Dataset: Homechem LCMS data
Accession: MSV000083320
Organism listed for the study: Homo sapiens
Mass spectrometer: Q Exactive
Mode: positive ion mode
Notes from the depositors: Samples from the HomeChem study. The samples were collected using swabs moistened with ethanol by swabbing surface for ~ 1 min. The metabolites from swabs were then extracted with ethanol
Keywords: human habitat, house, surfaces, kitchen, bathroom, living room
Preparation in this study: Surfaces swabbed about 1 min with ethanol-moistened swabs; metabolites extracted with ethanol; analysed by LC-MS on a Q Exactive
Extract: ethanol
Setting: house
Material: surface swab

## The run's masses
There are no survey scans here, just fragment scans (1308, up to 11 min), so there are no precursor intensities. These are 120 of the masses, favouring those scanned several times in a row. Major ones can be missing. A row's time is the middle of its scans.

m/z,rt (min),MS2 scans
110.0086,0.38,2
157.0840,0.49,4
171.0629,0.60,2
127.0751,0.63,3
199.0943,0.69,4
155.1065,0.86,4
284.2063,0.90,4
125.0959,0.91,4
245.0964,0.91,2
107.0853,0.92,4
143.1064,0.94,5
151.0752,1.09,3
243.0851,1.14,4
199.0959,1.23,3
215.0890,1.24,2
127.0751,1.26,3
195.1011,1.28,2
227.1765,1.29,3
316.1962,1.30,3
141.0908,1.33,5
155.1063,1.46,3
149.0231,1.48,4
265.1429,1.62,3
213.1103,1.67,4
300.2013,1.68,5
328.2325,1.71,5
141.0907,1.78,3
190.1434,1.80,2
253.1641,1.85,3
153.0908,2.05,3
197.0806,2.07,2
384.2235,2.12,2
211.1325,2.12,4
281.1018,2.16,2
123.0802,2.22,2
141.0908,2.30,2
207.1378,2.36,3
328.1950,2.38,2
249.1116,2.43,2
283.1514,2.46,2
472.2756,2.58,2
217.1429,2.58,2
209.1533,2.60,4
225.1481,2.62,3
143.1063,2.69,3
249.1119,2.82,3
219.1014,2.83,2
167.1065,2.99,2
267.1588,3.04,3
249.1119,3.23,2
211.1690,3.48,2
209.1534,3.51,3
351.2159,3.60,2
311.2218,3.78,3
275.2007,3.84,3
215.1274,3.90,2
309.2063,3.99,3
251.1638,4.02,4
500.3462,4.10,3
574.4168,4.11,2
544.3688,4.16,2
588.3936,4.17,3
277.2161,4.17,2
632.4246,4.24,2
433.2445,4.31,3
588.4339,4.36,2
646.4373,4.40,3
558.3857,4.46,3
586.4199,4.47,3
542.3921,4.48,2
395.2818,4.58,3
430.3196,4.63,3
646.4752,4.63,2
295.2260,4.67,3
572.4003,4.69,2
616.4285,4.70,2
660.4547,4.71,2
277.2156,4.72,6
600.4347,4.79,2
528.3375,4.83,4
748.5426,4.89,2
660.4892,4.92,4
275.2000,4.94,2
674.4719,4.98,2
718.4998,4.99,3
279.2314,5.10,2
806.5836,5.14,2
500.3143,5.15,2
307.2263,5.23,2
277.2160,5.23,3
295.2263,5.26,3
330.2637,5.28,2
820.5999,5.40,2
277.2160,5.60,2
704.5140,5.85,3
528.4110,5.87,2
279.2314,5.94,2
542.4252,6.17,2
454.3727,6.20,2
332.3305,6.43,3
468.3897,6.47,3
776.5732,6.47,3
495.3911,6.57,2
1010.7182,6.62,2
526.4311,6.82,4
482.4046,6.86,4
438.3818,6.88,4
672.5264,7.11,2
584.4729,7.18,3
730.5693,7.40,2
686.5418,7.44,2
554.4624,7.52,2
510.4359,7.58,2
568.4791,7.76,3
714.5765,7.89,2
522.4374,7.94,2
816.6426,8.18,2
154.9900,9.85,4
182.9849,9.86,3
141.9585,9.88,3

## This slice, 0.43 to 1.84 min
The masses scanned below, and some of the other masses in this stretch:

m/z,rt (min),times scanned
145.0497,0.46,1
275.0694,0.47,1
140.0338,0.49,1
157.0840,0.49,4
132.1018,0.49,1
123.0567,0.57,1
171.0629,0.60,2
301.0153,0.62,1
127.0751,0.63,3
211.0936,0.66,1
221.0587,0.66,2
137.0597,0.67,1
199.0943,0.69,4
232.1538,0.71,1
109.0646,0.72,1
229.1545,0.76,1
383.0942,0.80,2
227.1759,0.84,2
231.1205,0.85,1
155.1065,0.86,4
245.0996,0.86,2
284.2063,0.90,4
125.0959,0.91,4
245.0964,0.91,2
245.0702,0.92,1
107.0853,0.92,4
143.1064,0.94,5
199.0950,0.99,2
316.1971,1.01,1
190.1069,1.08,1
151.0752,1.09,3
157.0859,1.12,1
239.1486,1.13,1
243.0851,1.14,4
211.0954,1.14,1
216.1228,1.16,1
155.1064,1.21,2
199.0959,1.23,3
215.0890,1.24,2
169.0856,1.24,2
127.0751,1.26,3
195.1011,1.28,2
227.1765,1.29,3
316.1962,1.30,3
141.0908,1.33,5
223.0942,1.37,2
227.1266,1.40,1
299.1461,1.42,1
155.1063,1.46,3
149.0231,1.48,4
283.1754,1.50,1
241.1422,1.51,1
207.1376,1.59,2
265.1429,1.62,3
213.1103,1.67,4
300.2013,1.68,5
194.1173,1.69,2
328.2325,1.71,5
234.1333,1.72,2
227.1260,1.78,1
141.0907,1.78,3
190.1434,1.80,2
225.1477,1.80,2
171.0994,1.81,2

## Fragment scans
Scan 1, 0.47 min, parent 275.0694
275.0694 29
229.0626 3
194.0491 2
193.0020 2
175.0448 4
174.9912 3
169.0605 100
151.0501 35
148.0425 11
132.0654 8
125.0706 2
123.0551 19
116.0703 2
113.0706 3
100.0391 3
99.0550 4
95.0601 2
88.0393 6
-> Ion formula probably C10H15N2O5S+.
Assigned peaks:
275.0694 precursor
169.0605 C7H9N2O3+
151.0501 C7H7N2O2+
148.0425 C5H10NO2S+
132.0654 C5H10NO3+
123.0551 C6H7N2O+
99.0550 C4H7N2O+
88.0393 C3H6NO2+

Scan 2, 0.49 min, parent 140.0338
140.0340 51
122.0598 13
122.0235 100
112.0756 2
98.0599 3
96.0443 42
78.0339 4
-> C6H6NO3+; most likely C6H5NO3 as [M+H]+. No structure assigned.
Assigned peaks:
140.0340 precursor
122.0235 C6H4NO2+
96.0443 C5H6NO+
78.0339 C5H4N+

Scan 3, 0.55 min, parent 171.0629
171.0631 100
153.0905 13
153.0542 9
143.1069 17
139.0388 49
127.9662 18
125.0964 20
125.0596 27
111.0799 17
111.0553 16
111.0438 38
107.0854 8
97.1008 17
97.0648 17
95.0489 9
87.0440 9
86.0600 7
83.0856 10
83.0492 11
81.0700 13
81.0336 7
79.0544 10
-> Ion formula probably C6H12NaO4+. The call may need more than this one scan.

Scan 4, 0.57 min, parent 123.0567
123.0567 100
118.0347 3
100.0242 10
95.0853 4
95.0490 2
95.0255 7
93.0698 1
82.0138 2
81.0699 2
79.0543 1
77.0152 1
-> Precursor loses C2H4 to 95.0255, C2H6O to 77.0152. By mass alone: 95.0490 C6H7O+, 79.0543 C6H7+. Formula: undetermined. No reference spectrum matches.

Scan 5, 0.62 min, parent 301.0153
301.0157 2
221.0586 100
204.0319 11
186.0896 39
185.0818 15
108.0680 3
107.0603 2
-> Precursor loses SO3 to 221.0586. Ranked ion formulas (unconfirmed): C10H10ClN4O3S+ 0.42. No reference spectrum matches.

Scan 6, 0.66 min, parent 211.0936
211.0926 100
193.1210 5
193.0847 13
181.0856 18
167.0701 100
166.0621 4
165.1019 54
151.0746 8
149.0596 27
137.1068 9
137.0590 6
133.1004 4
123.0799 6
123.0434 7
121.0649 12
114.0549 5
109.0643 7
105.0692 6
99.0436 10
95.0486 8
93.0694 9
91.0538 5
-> The ion is C9H16NaO4+. A better scan would help confirm this.

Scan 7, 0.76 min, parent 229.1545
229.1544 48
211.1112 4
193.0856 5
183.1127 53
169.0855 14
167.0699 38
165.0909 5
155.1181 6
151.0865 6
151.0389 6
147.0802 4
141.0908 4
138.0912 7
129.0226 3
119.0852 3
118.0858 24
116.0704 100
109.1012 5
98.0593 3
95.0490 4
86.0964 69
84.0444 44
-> C11H21N2O3+; most likely C11H20N2O3 as [M+H]+. No structure assigned.
Assigned peaks:
229.1544 precursor
183.1127 C9H15N2O2+
169.0855 C9H13O3+
165.0909 C10H13O2+
155.1181 C8H15N2O+
151.0865 C8H11N2O+
147.0802 C10H11O+
138.0912 C8H12NO+
118.0858 C5H12NO2+
116.0704 C5H10NO2+
109.1012 C8H13+
86.0964 C5H12N+
84.0444 C4H6NO+

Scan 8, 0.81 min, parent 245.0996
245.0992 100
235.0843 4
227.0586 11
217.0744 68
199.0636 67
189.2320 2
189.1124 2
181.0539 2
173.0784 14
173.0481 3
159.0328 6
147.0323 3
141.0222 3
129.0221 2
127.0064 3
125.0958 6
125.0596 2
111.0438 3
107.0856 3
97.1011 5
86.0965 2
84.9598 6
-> Formula: undetermined. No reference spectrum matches.

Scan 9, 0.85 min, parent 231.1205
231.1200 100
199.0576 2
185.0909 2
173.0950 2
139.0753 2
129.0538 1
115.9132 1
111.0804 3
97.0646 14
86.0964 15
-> By mass alone: 86.0964 C5H12N+. Formula: undetermined. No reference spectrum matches.

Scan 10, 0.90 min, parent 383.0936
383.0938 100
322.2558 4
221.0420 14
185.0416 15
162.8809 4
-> Ion formula probably C15H20NaO10+.
Assigned peaks:
383.0938 precursor
221.0420 C9H10NaO5+
185.0416 C6H10NaO5+

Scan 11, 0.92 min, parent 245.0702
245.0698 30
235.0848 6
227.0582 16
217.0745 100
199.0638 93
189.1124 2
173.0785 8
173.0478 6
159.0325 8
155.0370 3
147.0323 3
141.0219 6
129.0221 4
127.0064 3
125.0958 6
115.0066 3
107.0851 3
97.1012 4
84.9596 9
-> Reads as metal adduct ion.

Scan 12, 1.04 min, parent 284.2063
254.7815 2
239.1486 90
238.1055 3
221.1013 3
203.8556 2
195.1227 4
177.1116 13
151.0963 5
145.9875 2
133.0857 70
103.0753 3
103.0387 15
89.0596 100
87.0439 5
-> Tentatively 3,6,9,12,15-Pentaoxaheptadecan-1-ol, CCOCCOCCOCCOCCOCCO (C12H26O6, [M+NH4]+).
Assigned peaks:
239.1486 C10H23O6+
151.0963 C6H15O4+
103.0387 C4H7O3+
89.0596 C4H9O2+
87.0439 C4H7O2+
Ranked candidates for C12H26O6 [M+NH4]+:
3,6,9,12,15-Pentaoxaheptadecan-1-ol, CCOCCOCCOCCOCCOCCO (0.54)
not listed (0.46)

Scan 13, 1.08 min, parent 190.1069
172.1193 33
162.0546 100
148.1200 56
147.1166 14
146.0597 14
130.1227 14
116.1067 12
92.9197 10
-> Ion formula probably C8H16NO4+. A better scan would help confirm this.

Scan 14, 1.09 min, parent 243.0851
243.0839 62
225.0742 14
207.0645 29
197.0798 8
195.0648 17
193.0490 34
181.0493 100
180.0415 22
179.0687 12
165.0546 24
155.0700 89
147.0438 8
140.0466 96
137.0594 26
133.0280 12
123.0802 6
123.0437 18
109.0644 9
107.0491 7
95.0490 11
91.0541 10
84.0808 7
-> Precursor loses H2O to 225.0742, 2 H2O to 207.0645, CH2O2 + H2O to 179.0687. By mass alone: 155.0700 C8H11O3+, 123.0802 C8H11O+, 123.0437 C7H7O2+, 109.0644 C7H9O+, 107.0491 C7H7O+, 95.0490 C6H7O+, 91.0541 C7H7+, 84.0808 C5H10N+. Ranked ion formulas (unconfirmed): C10H12N4NaO2+ 0.13. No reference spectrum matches.

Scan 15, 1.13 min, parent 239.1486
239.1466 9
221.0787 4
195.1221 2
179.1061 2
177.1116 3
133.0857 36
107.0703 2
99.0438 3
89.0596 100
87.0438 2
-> Likely pentaethylene glycol, OCCOCCOCCOCCOCCO (C10H22O6, [M+H]+).
Assigned peaks:
239.1466 precursor
89.0596 C4H9O2+ (*CCOCCO)
Ranked candidates for C10H22O6 [M+H]+:
pentaethylene glycol, OCCOCCOCCOCCOCCO (0.88)
not listed (0.12)

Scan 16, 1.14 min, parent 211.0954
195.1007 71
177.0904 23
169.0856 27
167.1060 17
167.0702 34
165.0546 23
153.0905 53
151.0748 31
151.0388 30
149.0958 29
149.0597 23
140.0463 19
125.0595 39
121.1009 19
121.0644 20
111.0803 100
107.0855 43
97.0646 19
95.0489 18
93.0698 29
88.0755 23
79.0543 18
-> Ion formula probably C11H15O4+.
Assigned peaks:
169.0856 C9H13O3+
167.1060 C10H15O2+
167.0702 C9H11O3+
165.0546 C9H9O3+
153.0905 C9H13O2+
151.0748 C9H11O2+
151.0388 C8H7O3+
149.0958 C10H13O+
149.0597 C9H9O2+
140.0463 C7H8O3+•
125.0595 C7H9O2+
121.1009 C9H13+
121.0644 C8H9O+
111.0803 C7H11O+
107.0855 C8H11+
97.0646 C6H9O+
95.0489 C6H7O+
93.0698 C7H9+
79.0543 C6H7+

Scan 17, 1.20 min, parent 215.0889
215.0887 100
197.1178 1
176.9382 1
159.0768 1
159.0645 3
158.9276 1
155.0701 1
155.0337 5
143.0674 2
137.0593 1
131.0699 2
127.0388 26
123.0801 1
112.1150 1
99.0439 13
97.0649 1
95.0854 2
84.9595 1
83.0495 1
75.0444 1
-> Ion formula probably C8H16NaO5+. Another ion of the same compound would help confirm this.
Assigned peaks:
215.0887 precursor
159.0645 C7H11O4+
143.0674 C5H12NaO3+
131.0699 C6H11O3+
127.0388 C6H7O3+
99.0439 C5H7O2+
95.0854 C7H11+

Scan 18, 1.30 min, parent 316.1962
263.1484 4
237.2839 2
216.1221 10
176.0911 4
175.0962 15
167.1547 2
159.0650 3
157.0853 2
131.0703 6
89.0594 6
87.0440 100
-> Ion formula probably C12H30NO8+. Another ion of the same compound would help confirm this.
Assigned peaks:
216.1221 C10H18NO4+
131.0703 C6H11O3+
89.0594 C4H9O2+
87.0440 C4H7O2+

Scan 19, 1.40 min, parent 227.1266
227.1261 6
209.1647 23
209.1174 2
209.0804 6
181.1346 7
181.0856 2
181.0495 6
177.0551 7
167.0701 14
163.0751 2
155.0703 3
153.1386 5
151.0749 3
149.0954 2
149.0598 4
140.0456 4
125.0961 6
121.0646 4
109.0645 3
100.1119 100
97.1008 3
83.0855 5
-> C12H19O4+; most likely C12H18O4 as [M+H]+. No structure assigned. Much of the strong signal is not assigned to this ion.

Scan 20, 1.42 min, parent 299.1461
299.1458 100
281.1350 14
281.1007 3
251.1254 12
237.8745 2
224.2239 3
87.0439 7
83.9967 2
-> C13H24NaO6+; most likely C13H24O6 as [M+Na]+. No structure assigned. A better scan would help confirm this.
Assigned peaks:
299.1458 precursor
281.1350 C13H22NaO5+
251.1254 C12H20NaO4+
87.0439 C4H7O2+

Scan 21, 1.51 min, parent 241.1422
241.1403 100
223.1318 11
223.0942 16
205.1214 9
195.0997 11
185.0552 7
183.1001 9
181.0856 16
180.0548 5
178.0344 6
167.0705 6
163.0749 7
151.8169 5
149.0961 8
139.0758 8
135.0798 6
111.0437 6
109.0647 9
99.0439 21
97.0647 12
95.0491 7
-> Precursor loses H2O to 223.1318, 2 H2O to 205.1214, C2H6O to 195.0997. By mass alone: 167.0705 C9H11O3+, 149.0961 C10H13O+, 135.0798 C9H11O+, 111.0437 C6H7O2+, 109.0647 C7H9O+, 99.0439 C5H7O2+, 97.0647 C6H9O+, 95.0491 C6H7O+. Formula: undetermined. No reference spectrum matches.

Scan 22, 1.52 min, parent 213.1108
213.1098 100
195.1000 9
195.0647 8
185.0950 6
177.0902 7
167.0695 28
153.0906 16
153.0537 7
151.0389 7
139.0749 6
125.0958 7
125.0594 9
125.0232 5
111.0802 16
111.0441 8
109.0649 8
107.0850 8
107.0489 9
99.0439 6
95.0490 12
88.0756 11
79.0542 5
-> Precursor loses H2O to 195.1000, 2 H2O to 177.0902, C2H6O to 167.0695, C2H4O2 to 153.0906. By mass alone: 125.0958 C8H13O+, 125.0594 C7H9O2+, 125.0232 C6H5O3+, 111.0802 C7H11O+, 111.0441 C6H7O2+, 109.0649 C7H9O+, 107.0850 C8H11+, 107.0489 C7H7O+, 99.0439 C5H7O2+, 95.0490 C6H7O+, 88.0756 C4H10NO+, 79.0542 C6H7+. Formula: undetermined. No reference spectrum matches.

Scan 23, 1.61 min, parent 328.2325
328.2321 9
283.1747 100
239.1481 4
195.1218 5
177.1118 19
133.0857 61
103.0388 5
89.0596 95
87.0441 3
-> Tentatively CCOCCOCCOCCOCCOCCOCCO (C14H30O7, [M+NH4]+). Likely class: Organooxygen compounds.
Assigned peaks:
328.2321 precursor
283.1747 C12H27O7+
195.1218 C8H19O5+
177.1118 C8H17O4+
103.0388 C4H7O3+
89.0596 C4H9O2+
Ranked candidates for C14H30O7 [M+NH4]+:
CCOCCOCCOCCOCCOCCOCCO (0.63)
not listed (0.37)

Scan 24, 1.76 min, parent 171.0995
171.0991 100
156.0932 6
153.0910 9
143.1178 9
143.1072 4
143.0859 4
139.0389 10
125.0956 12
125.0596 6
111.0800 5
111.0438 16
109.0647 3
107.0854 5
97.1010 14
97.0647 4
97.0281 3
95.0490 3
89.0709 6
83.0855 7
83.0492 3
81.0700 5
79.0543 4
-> By mass alone: 125.0956 C8H13O+, 125.0596 C7H9O2+, 111.0800 C7H11O+, 111.0438 C6H7O2+, 97.1010 C7H13+, 97.0647 C6H9O+, 97.0281 C5H5O2+, 95.0490 C6H7O+. Formula: undetermined. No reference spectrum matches.

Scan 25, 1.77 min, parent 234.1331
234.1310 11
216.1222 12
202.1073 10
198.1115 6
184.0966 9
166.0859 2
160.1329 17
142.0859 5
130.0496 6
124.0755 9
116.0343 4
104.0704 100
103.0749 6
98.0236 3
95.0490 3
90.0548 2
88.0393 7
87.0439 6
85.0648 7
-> Tentatively Methyl pantothenate, COC(=O)CCNC(=O)C(O)C(C)(C)CO (C10H19NO5, [M+H]+).
Assigned peaks:
234.1310 precursor
216.1222 C10H18NO4+
202.1073 C9H16NO4+
198.1115 C10H16NO3+
184.0966 C9H14NO3+
160.1329 C8H18NO2+
142.0859 C7H12NO2+
130.0496 C5H8NO3+
124.0755 C7H10NO+
104.0704 C4H10NO2+
103.0749 C5H11O2+
88.0393 C3H6NO2+
87.0439 C4H7O2+
85.0648 C5H9O+
Ranked candidates for C10H19NO5 [M+H]+:
Methyl pantothenate, COC(=O)CCNC(=O)C(O)C(C)(C)CO (0.63)
not listed (0.37)

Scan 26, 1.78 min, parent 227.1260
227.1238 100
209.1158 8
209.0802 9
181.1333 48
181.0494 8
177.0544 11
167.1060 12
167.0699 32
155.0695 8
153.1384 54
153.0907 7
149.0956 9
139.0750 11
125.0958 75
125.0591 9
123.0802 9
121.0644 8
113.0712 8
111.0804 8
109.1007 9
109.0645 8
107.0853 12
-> Precursor loses H2O to 209.1158, C2H4O2 to 167.1060. By mass alone: 153.1384 C9H17N2+, 149.0956 C10H13O+, 125.0958 C8H13O+, 125.0591 C7H9O2+, 123.0802 C8H11O+, 121.0644 C8H9O+, 111.0804 C7H11O+, 109.1007 C8H13+, 109.0645 C7H9O+, 107.0853 C8H11+. Formula: undetermined. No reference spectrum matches.

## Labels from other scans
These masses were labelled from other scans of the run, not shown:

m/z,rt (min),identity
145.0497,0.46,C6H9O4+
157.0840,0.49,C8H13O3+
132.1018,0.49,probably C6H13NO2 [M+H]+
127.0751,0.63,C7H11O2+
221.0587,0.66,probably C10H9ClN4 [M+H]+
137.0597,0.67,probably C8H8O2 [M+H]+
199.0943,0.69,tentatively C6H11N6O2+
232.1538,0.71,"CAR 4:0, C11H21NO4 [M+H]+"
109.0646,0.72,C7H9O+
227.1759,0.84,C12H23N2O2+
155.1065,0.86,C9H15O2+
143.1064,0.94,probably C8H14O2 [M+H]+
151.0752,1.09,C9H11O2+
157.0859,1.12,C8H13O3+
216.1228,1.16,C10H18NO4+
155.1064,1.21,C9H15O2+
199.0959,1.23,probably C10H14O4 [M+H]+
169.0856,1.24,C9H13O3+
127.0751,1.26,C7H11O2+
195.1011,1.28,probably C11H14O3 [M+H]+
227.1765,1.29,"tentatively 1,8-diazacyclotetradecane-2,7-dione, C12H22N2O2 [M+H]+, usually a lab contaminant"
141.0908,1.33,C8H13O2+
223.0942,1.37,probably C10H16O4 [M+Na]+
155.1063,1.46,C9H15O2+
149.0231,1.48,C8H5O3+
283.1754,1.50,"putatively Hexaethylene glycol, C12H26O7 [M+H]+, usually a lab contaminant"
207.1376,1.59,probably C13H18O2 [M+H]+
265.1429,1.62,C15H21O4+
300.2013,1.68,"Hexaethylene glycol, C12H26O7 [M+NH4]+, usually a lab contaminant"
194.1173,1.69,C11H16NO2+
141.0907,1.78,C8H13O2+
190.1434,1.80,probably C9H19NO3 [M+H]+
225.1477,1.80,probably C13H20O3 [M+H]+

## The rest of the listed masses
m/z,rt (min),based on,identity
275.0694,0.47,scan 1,tentatively C10H15N2O5S+
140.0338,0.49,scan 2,probably C6H5NO3 [M+H]+
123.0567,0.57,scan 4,not assigned
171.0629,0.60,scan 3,tentatively C6H12NaO4+
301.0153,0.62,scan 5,not assigned
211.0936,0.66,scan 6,probably C9H16NaO4+
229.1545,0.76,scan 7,probably C11H20N2O3 [M+H]+
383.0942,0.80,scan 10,tentatively C15H20NaO10+
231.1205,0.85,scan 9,not assigned
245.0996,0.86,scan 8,not assigned
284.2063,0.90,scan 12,"tentatively 3,6,9,12,15-Pentaoxaheptadecan-1-ol, C12H26O6 [M+NH4]+, usually a lab contaminant"
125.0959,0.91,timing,probably [M+H-H2O]+ of the molecule that gives 143.1064 (C8H14O2)
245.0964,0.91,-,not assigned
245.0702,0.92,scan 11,probably a metal adduct ion
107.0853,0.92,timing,probably [M+H-2H2O]+ of the molecule that gives 143.1064 (C8H14O2)
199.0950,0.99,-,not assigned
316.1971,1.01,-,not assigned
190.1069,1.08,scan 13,tentatively C8H16NO4+
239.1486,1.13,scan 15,"likely pentaethylene glycol, C10H22O6 [M+H]+, usually a lab contaminant"
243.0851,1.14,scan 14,not assigned
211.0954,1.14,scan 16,tentatively C11H15O4+
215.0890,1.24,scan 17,tentatively C8H16NaO5+
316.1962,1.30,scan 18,tentatively C12H30NO8+
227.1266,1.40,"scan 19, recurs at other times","probably C12H18O4 [M+H]+ (the spectrum may be mixed) (perhaps background, or a peak's tail)"
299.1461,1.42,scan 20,probably C13H24O6 [M+Na]+
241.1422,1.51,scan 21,not assigned
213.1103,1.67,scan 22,not assigned
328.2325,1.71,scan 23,"tentatively CCOCCOCCOCCOCCOCCOCCO, C14H30O7 [M+NH4]+, usually a lab contaminant"
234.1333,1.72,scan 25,"tentatively Methyl pantothenate, C10H19NO5 [M+H]+"
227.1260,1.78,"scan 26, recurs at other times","not assigned (perhaps background, or a peak's tail)"
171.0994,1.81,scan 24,not assigned

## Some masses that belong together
- At 0.94 min, 3 masses probably come from one molecule, C8H14O2: 143.1064 [M+H]+, 125.0959 [M+H-H2O]+ and 107.0853 [M+H-2H2O]+.